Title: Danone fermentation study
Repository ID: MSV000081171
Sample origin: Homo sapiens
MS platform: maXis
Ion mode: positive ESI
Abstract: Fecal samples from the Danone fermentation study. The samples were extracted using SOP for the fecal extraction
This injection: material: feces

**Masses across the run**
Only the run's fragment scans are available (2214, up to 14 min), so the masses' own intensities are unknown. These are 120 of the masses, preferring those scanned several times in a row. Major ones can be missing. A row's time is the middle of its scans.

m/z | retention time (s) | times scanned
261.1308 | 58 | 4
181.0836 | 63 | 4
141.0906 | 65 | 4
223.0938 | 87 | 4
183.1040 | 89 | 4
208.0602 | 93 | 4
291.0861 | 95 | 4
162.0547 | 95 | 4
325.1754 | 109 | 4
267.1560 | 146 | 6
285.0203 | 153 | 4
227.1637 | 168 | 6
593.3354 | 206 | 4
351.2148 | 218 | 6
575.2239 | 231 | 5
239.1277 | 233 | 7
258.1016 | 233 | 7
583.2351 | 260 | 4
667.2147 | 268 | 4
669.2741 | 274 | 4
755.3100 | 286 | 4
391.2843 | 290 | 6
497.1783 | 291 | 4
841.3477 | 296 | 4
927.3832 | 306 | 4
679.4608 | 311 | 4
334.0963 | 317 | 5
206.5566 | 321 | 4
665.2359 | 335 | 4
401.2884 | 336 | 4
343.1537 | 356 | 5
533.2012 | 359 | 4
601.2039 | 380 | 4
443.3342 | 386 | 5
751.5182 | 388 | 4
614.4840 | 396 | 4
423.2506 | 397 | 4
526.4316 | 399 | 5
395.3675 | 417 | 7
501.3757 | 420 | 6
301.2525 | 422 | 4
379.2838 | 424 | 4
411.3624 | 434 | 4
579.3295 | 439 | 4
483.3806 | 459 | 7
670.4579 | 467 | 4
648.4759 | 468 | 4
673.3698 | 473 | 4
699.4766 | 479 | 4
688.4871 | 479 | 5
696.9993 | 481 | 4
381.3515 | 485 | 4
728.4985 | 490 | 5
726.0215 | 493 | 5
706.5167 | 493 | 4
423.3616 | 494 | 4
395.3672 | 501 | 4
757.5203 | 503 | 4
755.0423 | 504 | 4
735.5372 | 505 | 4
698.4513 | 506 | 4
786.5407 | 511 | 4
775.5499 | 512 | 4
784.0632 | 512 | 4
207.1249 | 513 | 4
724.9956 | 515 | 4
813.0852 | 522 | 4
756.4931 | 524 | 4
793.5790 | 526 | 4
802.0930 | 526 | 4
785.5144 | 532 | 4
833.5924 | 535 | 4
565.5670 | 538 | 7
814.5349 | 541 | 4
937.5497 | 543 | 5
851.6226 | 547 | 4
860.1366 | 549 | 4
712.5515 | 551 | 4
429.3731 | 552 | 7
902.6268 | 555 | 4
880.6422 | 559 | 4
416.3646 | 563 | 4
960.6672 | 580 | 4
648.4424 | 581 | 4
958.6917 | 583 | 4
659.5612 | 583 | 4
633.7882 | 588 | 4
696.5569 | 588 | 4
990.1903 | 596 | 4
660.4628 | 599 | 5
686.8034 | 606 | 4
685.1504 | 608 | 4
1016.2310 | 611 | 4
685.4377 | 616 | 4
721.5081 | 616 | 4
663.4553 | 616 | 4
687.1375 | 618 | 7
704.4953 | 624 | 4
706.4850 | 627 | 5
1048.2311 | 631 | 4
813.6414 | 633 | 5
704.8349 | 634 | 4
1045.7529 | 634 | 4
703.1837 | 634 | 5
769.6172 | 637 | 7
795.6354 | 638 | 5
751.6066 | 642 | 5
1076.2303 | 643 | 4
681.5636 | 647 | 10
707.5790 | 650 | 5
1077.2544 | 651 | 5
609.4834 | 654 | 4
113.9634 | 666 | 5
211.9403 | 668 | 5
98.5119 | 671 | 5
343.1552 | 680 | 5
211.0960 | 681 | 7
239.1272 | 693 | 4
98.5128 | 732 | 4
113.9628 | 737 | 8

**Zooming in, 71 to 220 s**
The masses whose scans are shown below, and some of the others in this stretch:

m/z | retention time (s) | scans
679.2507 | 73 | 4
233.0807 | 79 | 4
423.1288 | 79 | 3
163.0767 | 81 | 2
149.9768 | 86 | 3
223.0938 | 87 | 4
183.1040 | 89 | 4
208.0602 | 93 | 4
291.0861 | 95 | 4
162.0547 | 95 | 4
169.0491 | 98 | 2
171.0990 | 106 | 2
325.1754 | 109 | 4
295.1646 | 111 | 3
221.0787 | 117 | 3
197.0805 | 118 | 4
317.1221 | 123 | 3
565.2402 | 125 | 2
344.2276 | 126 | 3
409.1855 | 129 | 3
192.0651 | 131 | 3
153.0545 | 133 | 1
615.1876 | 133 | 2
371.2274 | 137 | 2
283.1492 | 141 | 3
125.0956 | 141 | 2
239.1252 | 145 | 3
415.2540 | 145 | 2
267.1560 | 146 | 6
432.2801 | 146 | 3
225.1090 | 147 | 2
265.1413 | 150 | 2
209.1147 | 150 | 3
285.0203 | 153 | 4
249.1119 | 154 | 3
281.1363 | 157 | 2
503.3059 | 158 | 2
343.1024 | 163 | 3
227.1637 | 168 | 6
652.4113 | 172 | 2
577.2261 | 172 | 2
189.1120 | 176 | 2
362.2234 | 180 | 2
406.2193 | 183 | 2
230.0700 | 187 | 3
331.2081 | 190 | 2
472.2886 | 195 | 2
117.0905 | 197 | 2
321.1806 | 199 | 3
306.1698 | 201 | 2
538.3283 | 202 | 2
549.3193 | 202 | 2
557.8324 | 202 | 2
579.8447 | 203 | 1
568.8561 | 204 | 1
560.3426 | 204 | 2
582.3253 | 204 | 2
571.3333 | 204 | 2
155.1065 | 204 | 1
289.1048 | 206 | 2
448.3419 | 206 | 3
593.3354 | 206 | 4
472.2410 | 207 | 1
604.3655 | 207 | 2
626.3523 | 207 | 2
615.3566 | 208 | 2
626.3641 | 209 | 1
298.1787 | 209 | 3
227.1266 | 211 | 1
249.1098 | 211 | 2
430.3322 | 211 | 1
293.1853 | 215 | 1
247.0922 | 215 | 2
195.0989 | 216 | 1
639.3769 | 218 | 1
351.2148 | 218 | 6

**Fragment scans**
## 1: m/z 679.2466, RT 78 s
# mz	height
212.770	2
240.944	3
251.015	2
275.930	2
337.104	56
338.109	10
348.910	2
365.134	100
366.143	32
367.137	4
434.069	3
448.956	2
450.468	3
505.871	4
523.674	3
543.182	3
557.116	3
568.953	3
Best ion formula, uncertain: C35H35N8O5S+. This scan alone may not settle the call.
Possible structures for C35H34N8O5S [M+H]+ (probability):
[C-]#[N+]C(=Cc1cc2c(s1)-c1ccc(N(C)CCOC(=O)NCc3ccc(COc4nc(N)nc5nc[nH]c45)cc3)cc1C2(C)C)C(=O)OC: 19%
COC(=O)C(C#N)=Cc1cc2c(s1)-c1ccc(N(C)CCOC(=O)NCc3ccc(COc4nc(N)nc5nc[nH]c45)cc3)cc1C2(C)C: 11%
something else: 70%

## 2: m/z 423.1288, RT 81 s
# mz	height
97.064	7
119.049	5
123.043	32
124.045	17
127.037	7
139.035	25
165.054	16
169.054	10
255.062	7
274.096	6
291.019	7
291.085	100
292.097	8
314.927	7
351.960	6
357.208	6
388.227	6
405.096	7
[M+H]+ of C20H22O10; a weak lead is Oc1ccc(C2Oc3cc(OC4OCC(O)C(O)C4O)cc(O)c3CC2O)cc1O or something close to it. Class: Flavonoids.
Possible structures for C20H22O10 [M+H]+ (probability):
Oc1ccc(C2Oc3cc(OC4OCC(O)C(O)C4O)cc(O)c3CC2O)cc1O: 11%
OCC1OC(Oc2cc(O)c3c(c2)OC(c2ccc(O)c(O)c2)C(O)C3)C(O)C1O: 9%
Oc1cc(O)c2c(c1)OC(c1ccc(O)c(O)c1)C(OC1OCC(O)C(O)C1O)C2: 4%
something else: 76%
Assigned peaks:
291.085 = C15H15O6+ (C5H8O4 lost)
165.054 = C9H9O3+
123.043 = C7H7O2+
119.049 = C8H7O+
97.064 = C6H9O+

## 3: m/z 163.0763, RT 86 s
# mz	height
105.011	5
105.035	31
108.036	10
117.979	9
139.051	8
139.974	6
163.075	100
The ion is C10H11O2+. This scan alone may not settle the call.

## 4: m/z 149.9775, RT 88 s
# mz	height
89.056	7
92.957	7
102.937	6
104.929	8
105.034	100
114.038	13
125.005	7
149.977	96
Best ion formula, uncertain: C4H5ClNOS+.

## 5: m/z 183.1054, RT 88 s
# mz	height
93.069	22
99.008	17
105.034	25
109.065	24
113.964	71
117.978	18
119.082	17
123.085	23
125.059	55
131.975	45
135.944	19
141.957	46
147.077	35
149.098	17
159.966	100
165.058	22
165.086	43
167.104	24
Likely inorganic or metal-containing ion. This scan alone may not settle the call.

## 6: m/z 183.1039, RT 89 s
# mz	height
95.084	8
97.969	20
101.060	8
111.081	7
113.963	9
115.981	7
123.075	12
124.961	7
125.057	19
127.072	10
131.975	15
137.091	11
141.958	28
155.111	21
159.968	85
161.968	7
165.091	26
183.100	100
Likely inorganic or metal-containing ion. This scan alone may not settle the call.

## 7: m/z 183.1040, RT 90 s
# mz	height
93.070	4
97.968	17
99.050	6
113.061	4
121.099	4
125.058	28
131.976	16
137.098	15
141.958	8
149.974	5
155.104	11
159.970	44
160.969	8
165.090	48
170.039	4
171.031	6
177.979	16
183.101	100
Likely inorganic or metal-containing ion. This scan alone may not settle the call.

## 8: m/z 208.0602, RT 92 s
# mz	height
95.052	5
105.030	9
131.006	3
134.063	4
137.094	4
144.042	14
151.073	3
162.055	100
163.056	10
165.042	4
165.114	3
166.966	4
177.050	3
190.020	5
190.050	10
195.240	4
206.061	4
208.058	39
C10H10NO4+; most likely C10H9NO4 as [M+H]+. No structure assigned. This scan alone may not settle the call.
Assigned peaks:
208.058 = C10H10NO4+ (precursor)
190.050 = C10H8NO3+ (H2O lost)
162.055 = C9H8NO2+ (CH2O2 lost)

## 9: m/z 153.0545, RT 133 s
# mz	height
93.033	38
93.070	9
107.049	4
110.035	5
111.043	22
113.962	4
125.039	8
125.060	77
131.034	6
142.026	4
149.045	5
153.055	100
Vanillin, COc1cc(C=O)ccc1O; C8H8O3, [M+H]+. No standard was run. Class: Phenols.
Possible structures for C8H8O3 [M+H]+ (probability):
Vanillin, COc1cc(C=O)ccc1O: 94%
something else: 6%
Assigned peaks:
153.055 = C8H9O3+ (precursor)
125.060 = C7H9O2+ (CO lost)
111.043 = C6H7O2+ (C2H2O lost)
107.049 = C7H7O+ (CH2O2 lost)
93.033 = C6H5O+ (C2H4O2 lost)

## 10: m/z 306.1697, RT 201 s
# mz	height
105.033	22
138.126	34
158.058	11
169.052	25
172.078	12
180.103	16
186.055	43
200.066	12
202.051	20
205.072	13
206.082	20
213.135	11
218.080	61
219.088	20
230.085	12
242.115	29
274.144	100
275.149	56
Best ion formula, uncertain: C17H24NO4+. This scan alone may not settle the call.

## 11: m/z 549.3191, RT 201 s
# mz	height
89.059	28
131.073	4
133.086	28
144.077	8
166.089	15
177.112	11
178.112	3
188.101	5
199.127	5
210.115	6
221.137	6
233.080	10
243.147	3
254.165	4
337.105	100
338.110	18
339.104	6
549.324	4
Small ions: 133.086 C6H13O3+, 89.059 C4H9O2+. Possible markers: 133.086 (polyethylene glycol unit), 89.059 (polyethylene glycol unit).

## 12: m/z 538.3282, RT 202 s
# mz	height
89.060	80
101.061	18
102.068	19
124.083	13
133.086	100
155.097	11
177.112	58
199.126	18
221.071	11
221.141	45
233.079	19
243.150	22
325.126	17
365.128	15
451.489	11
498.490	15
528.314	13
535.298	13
Small ions: 133.086 C6H13O3+, 89.060 C4H9O2+. Possible markers: 133.086 (polyethylene glycol unit), 89.060 (polyethylene glycol unit).

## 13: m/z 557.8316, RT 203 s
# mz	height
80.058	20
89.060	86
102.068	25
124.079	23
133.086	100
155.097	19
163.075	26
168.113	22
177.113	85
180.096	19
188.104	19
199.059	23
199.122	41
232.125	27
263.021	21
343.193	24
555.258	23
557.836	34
Small ions: 133.086 C6H13O3+, 89.060 C4H9O2+. Possible markers: 133.086 (polyethylene glycol unit), 89.060 (polyethylene glycol unit).

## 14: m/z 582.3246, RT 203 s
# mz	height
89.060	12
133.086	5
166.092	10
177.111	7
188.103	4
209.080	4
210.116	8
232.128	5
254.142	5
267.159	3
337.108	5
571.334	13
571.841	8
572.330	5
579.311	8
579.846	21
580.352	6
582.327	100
Best ion formula, uncertain: C28H49NNaO10+. Another ion of the same compound would help confirm this.

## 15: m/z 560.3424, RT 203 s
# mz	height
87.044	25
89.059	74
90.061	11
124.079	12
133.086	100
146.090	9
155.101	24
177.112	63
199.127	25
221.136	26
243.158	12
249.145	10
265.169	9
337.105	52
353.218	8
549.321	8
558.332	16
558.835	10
Best ion formula, uncertain: C28H50NO10+. This scan alone may not settle the call.
Assigned peaks:
243.158 = C13H23O4+
177.112 = C8H17O4+
133.086 = C6H13O3+
89.059 = C4H9O2+
87.044 = C4H7O2+

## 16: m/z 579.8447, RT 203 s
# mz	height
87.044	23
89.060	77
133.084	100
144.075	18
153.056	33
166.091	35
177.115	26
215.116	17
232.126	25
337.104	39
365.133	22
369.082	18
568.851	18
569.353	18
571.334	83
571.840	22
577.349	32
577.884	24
Small ions: 89.060 C4H9O2+, 87.044 C4H7O2+. Possible markers: 89.060 (polyethylene glycol unit).

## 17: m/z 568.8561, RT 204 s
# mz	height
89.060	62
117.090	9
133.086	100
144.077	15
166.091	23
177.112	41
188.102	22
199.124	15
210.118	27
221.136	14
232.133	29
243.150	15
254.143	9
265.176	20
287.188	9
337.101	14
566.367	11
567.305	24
Small ions: 133.086 C6H13O3+, 89.060 C4H9O2+. Possible markers: 133.086 (polyethylene glycol unit), 89.060 (polyethylene glycol unit).

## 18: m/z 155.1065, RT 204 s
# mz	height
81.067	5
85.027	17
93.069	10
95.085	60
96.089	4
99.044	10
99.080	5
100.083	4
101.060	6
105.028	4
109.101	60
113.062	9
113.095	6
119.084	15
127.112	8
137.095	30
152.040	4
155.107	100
C9H15O2+; most likely C9H14O2 as [M+H]+. No structure assigned.
Possible structures for C9H14O2 [M+H]+ (probability):
5-pent-1-enyloxolan-2-one, CCCC=CC1CCC(=O)O1: 14%
5-(3-methylbut-1-enyl)oxolan-2-one, CC(C)C=CC1CCC(=O)O1: 4%
something else: 82%
Assigned peaks:
155.107 = C9H15O2+ (precursor)
137.095 = C9H13O+ (H2O lost)
127.112 = C8H15O+ (CO lost)
109.101 = C8H13+ (CH2O2 lost)
101.060 = C5H9O2+ (C4H6 lost)
99.080 = C6H11O+ (C3H4O lost)
99.044 = C5H7O2+ (C4H8 lost)
95.085 = C7H11+ (C2H4O2 lost)
93.069 = C7H9+ (C2H6O2 lost)

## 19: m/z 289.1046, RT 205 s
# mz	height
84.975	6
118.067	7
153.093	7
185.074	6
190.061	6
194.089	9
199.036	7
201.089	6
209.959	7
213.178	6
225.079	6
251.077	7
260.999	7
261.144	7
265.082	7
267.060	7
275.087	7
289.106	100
Best ion formula, uncertain: C14H18NaO5+. This scan alone may not settle the call.

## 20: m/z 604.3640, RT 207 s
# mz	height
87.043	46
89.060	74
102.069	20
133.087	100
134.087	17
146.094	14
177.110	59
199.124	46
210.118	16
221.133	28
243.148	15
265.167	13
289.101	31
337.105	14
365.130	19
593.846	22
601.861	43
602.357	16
Small ions: 89.060 C4H9O2+, 87.043 C4H7O2+. Possible markers: 89.060 (polyethylene glycol unit).

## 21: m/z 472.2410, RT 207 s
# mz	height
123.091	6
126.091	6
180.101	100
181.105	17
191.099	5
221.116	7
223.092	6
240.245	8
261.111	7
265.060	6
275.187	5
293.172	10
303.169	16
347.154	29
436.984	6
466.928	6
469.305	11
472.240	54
Small ions: 126.091 C7H12NO+, 123.091 C7H11N2+.

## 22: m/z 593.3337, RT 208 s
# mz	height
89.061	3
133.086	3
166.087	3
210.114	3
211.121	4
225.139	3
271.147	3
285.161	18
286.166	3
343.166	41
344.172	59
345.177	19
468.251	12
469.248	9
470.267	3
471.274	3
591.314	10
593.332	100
C33H45N4O6+; most likely C33H44N4O6 as [M+H]+. No structure assigned. Class: Tetrapyrroles and derivatives.
Possible structures for C33H44N4O6 [M+H]+ (probability):
CCC1=C(C)C(=O)NC1CC1=NC(=Cc2[nH]c(CC3NC(=O)C(CC)C3C)c(C)c2CCC(=O)O)C(CCC(=O)O)=C1C (in silico): 12%
CCC=C(C)C(Cc1[nH]c(C=C2N=C(CC3NC(=O)C(C)=C3CC)C(C)=C2CCC(=O)O)c(CCC(=O)O)c1C)NC=O: 4%
something else: 84%
Assigned peaks:
593.332 = C33H45N4O6+ (precursor)
469.248 = C30H33N2O3+
344.172 = C19H24N2O4+•
343.166 = C19H23N2O4+
271.147 = C21H19+
225.139 = C15H17N2+

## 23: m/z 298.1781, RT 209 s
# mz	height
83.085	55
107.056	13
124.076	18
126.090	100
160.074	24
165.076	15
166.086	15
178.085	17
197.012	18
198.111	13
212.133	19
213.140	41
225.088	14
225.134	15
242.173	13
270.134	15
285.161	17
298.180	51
Best ion formula, uncertain: C19H24NO2+. This scan alone may not settle the call. Some main peaks are unassigned, so the spectrum may be mixed.

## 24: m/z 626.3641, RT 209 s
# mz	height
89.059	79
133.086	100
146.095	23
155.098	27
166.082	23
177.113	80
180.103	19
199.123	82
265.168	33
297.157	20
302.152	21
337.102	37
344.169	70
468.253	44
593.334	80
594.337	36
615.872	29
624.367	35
Small ions: 146.095 C10H12N+, 133.086 C6H13O3+, 89.059 C4H9O2+. Possible markers: 133.086 (polyethylene glycol unit), 89.059 (polyethylene glycol unit).

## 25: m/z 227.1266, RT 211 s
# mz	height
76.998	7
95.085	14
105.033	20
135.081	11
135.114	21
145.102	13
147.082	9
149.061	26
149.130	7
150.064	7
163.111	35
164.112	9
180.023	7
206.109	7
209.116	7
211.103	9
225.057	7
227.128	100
Best ion formula, uncertain: C12H19O4+.

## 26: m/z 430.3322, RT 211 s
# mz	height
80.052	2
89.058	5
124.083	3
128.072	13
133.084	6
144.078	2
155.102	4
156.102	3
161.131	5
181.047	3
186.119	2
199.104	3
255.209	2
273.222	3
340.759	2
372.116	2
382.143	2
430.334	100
Small ions: 161.131 C12H17+, 156.102 C8H14NO2+.

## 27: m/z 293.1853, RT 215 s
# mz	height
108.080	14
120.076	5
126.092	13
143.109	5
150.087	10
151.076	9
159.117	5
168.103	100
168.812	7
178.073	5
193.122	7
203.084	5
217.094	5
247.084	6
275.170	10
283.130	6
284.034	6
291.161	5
Best ion formula, uncertain: C16H25N2O3+.

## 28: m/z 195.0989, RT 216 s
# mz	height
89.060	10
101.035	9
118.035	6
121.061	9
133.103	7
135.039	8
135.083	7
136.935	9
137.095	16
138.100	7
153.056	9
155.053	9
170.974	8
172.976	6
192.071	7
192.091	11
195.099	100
Best ion formula, uncertain: C9H16NaO3+. This scan alone may not settle the call.

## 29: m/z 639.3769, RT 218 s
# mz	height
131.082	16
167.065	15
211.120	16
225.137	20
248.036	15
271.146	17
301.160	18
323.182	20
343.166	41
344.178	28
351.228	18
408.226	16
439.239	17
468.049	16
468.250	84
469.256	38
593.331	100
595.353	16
C35H51N4O7+; most likely C35H50N4O7 as [M+H]+. No structure assigned. This scan alone may not settle the call.
Assigned peaks:
593.331 = C33H45N4O6+ (C2H6O lost)
468.250 = C26H34N3O5+ (C9H17NO2 lost)
408.226 = C24H30N3O3+
351.228 = C19H31N2O4+
344.178 = C24H24O2+•
323.182 = C13H27N2O7+
271.146 = C21H19+
225.137 = C15H17N2+
211.120 = C11H17NO3+•
131.082 = C5H11N2O2+

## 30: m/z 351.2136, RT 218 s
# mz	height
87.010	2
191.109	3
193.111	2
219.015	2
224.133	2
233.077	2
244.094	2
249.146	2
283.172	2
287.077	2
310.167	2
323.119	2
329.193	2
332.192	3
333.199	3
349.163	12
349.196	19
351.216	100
Not annotated.

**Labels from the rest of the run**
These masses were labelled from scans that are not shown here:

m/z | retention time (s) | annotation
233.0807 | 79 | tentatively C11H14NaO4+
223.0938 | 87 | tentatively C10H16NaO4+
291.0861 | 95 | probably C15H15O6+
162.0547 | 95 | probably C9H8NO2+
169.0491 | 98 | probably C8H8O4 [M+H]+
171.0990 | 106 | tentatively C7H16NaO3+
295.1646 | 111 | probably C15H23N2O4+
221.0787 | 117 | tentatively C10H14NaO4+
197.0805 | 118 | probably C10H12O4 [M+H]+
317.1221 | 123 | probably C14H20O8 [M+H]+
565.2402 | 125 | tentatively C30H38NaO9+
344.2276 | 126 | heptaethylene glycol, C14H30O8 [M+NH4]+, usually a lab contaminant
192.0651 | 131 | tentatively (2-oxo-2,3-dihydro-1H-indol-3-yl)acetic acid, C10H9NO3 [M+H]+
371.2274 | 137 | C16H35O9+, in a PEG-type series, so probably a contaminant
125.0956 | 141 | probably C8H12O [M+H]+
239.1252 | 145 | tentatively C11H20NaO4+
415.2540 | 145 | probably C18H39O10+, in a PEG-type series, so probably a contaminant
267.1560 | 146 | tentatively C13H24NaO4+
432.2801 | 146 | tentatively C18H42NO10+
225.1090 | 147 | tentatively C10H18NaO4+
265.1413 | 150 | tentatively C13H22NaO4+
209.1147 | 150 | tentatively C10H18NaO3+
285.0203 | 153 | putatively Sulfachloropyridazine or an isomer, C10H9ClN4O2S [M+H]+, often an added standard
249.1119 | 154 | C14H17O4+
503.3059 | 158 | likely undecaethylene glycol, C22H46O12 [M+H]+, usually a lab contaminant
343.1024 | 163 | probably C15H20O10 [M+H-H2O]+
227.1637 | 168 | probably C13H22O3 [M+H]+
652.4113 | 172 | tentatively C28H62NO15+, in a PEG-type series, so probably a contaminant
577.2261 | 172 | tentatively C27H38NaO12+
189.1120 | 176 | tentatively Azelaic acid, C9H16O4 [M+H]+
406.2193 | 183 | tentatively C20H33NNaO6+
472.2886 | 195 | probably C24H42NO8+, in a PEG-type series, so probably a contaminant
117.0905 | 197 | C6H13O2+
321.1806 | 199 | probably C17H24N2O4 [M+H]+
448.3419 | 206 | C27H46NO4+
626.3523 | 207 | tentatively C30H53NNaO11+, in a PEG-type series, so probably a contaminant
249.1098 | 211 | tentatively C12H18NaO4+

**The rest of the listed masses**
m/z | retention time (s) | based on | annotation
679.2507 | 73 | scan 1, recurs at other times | tentatively C35H35N8O5S+ (perhaps background, or a peak's tail)
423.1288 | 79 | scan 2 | tentatively Oc1ccc(C2Oc3cc(OC4OCC(O)C(O)C4O)cc(O)c3CC2O)cc1O or an isomer, C20H22O10 [M+H]+
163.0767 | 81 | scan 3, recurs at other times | probably C10H11O2+ (perhaps background, or a peak's tail)
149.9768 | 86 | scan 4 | tentatively C4H5ClNOS+
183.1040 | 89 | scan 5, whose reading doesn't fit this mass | unlabelled
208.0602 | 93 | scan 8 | probably C10H9NO4 [M+H]+
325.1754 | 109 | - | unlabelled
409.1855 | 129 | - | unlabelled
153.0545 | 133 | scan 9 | Vanillin, C8H8O3 [M+H]+
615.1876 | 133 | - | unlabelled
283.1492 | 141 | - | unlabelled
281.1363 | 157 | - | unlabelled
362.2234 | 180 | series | probably a PEG-type polymer or detergent, one of a series with steps of C2H4O
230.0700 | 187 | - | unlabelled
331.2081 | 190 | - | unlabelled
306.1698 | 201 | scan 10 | tentatively C17H24NO4+
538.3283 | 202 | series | probably a PEG-type polymer or detergent, one of a series with steps of C2H4O
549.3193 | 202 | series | probably a PEG-type polymer or detergent, one of a series with steps of C2H4O
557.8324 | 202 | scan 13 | unlabelled
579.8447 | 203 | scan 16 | unlabelled
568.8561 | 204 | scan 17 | unlabelled
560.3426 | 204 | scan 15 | tentatively C28H50NO10+, in a PEG-type series, so probably a contaminant
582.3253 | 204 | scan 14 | tentatively C28H49NNaO10+, in a PEG-type series, so probably a contaminant
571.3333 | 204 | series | probably a PEG-type polymer or detergent, one of a series with steps of C2H4O
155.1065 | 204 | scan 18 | probably C9H14O2 [M+H]+
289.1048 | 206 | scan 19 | tentatively C14H18NaO5+
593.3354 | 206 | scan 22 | probably C33H44N4O6 [M+H]+
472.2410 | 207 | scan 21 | unlabelled
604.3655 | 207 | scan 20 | unlabelled
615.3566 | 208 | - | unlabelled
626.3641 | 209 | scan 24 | unlabelled
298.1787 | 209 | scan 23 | tentatively C19H24NO2+ (the spectrum may be mixed)
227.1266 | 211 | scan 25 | tentatively C12H19O4+
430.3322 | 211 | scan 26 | unlabelled
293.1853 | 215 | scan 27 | tentatively C16H25N2O3+
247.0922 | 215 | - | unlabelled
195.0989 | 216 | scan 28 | tentatively C9H16NaO3+
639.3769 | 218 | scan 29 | probably C35H50N4O7 [M+H]+
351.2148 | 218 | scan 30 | unlabelled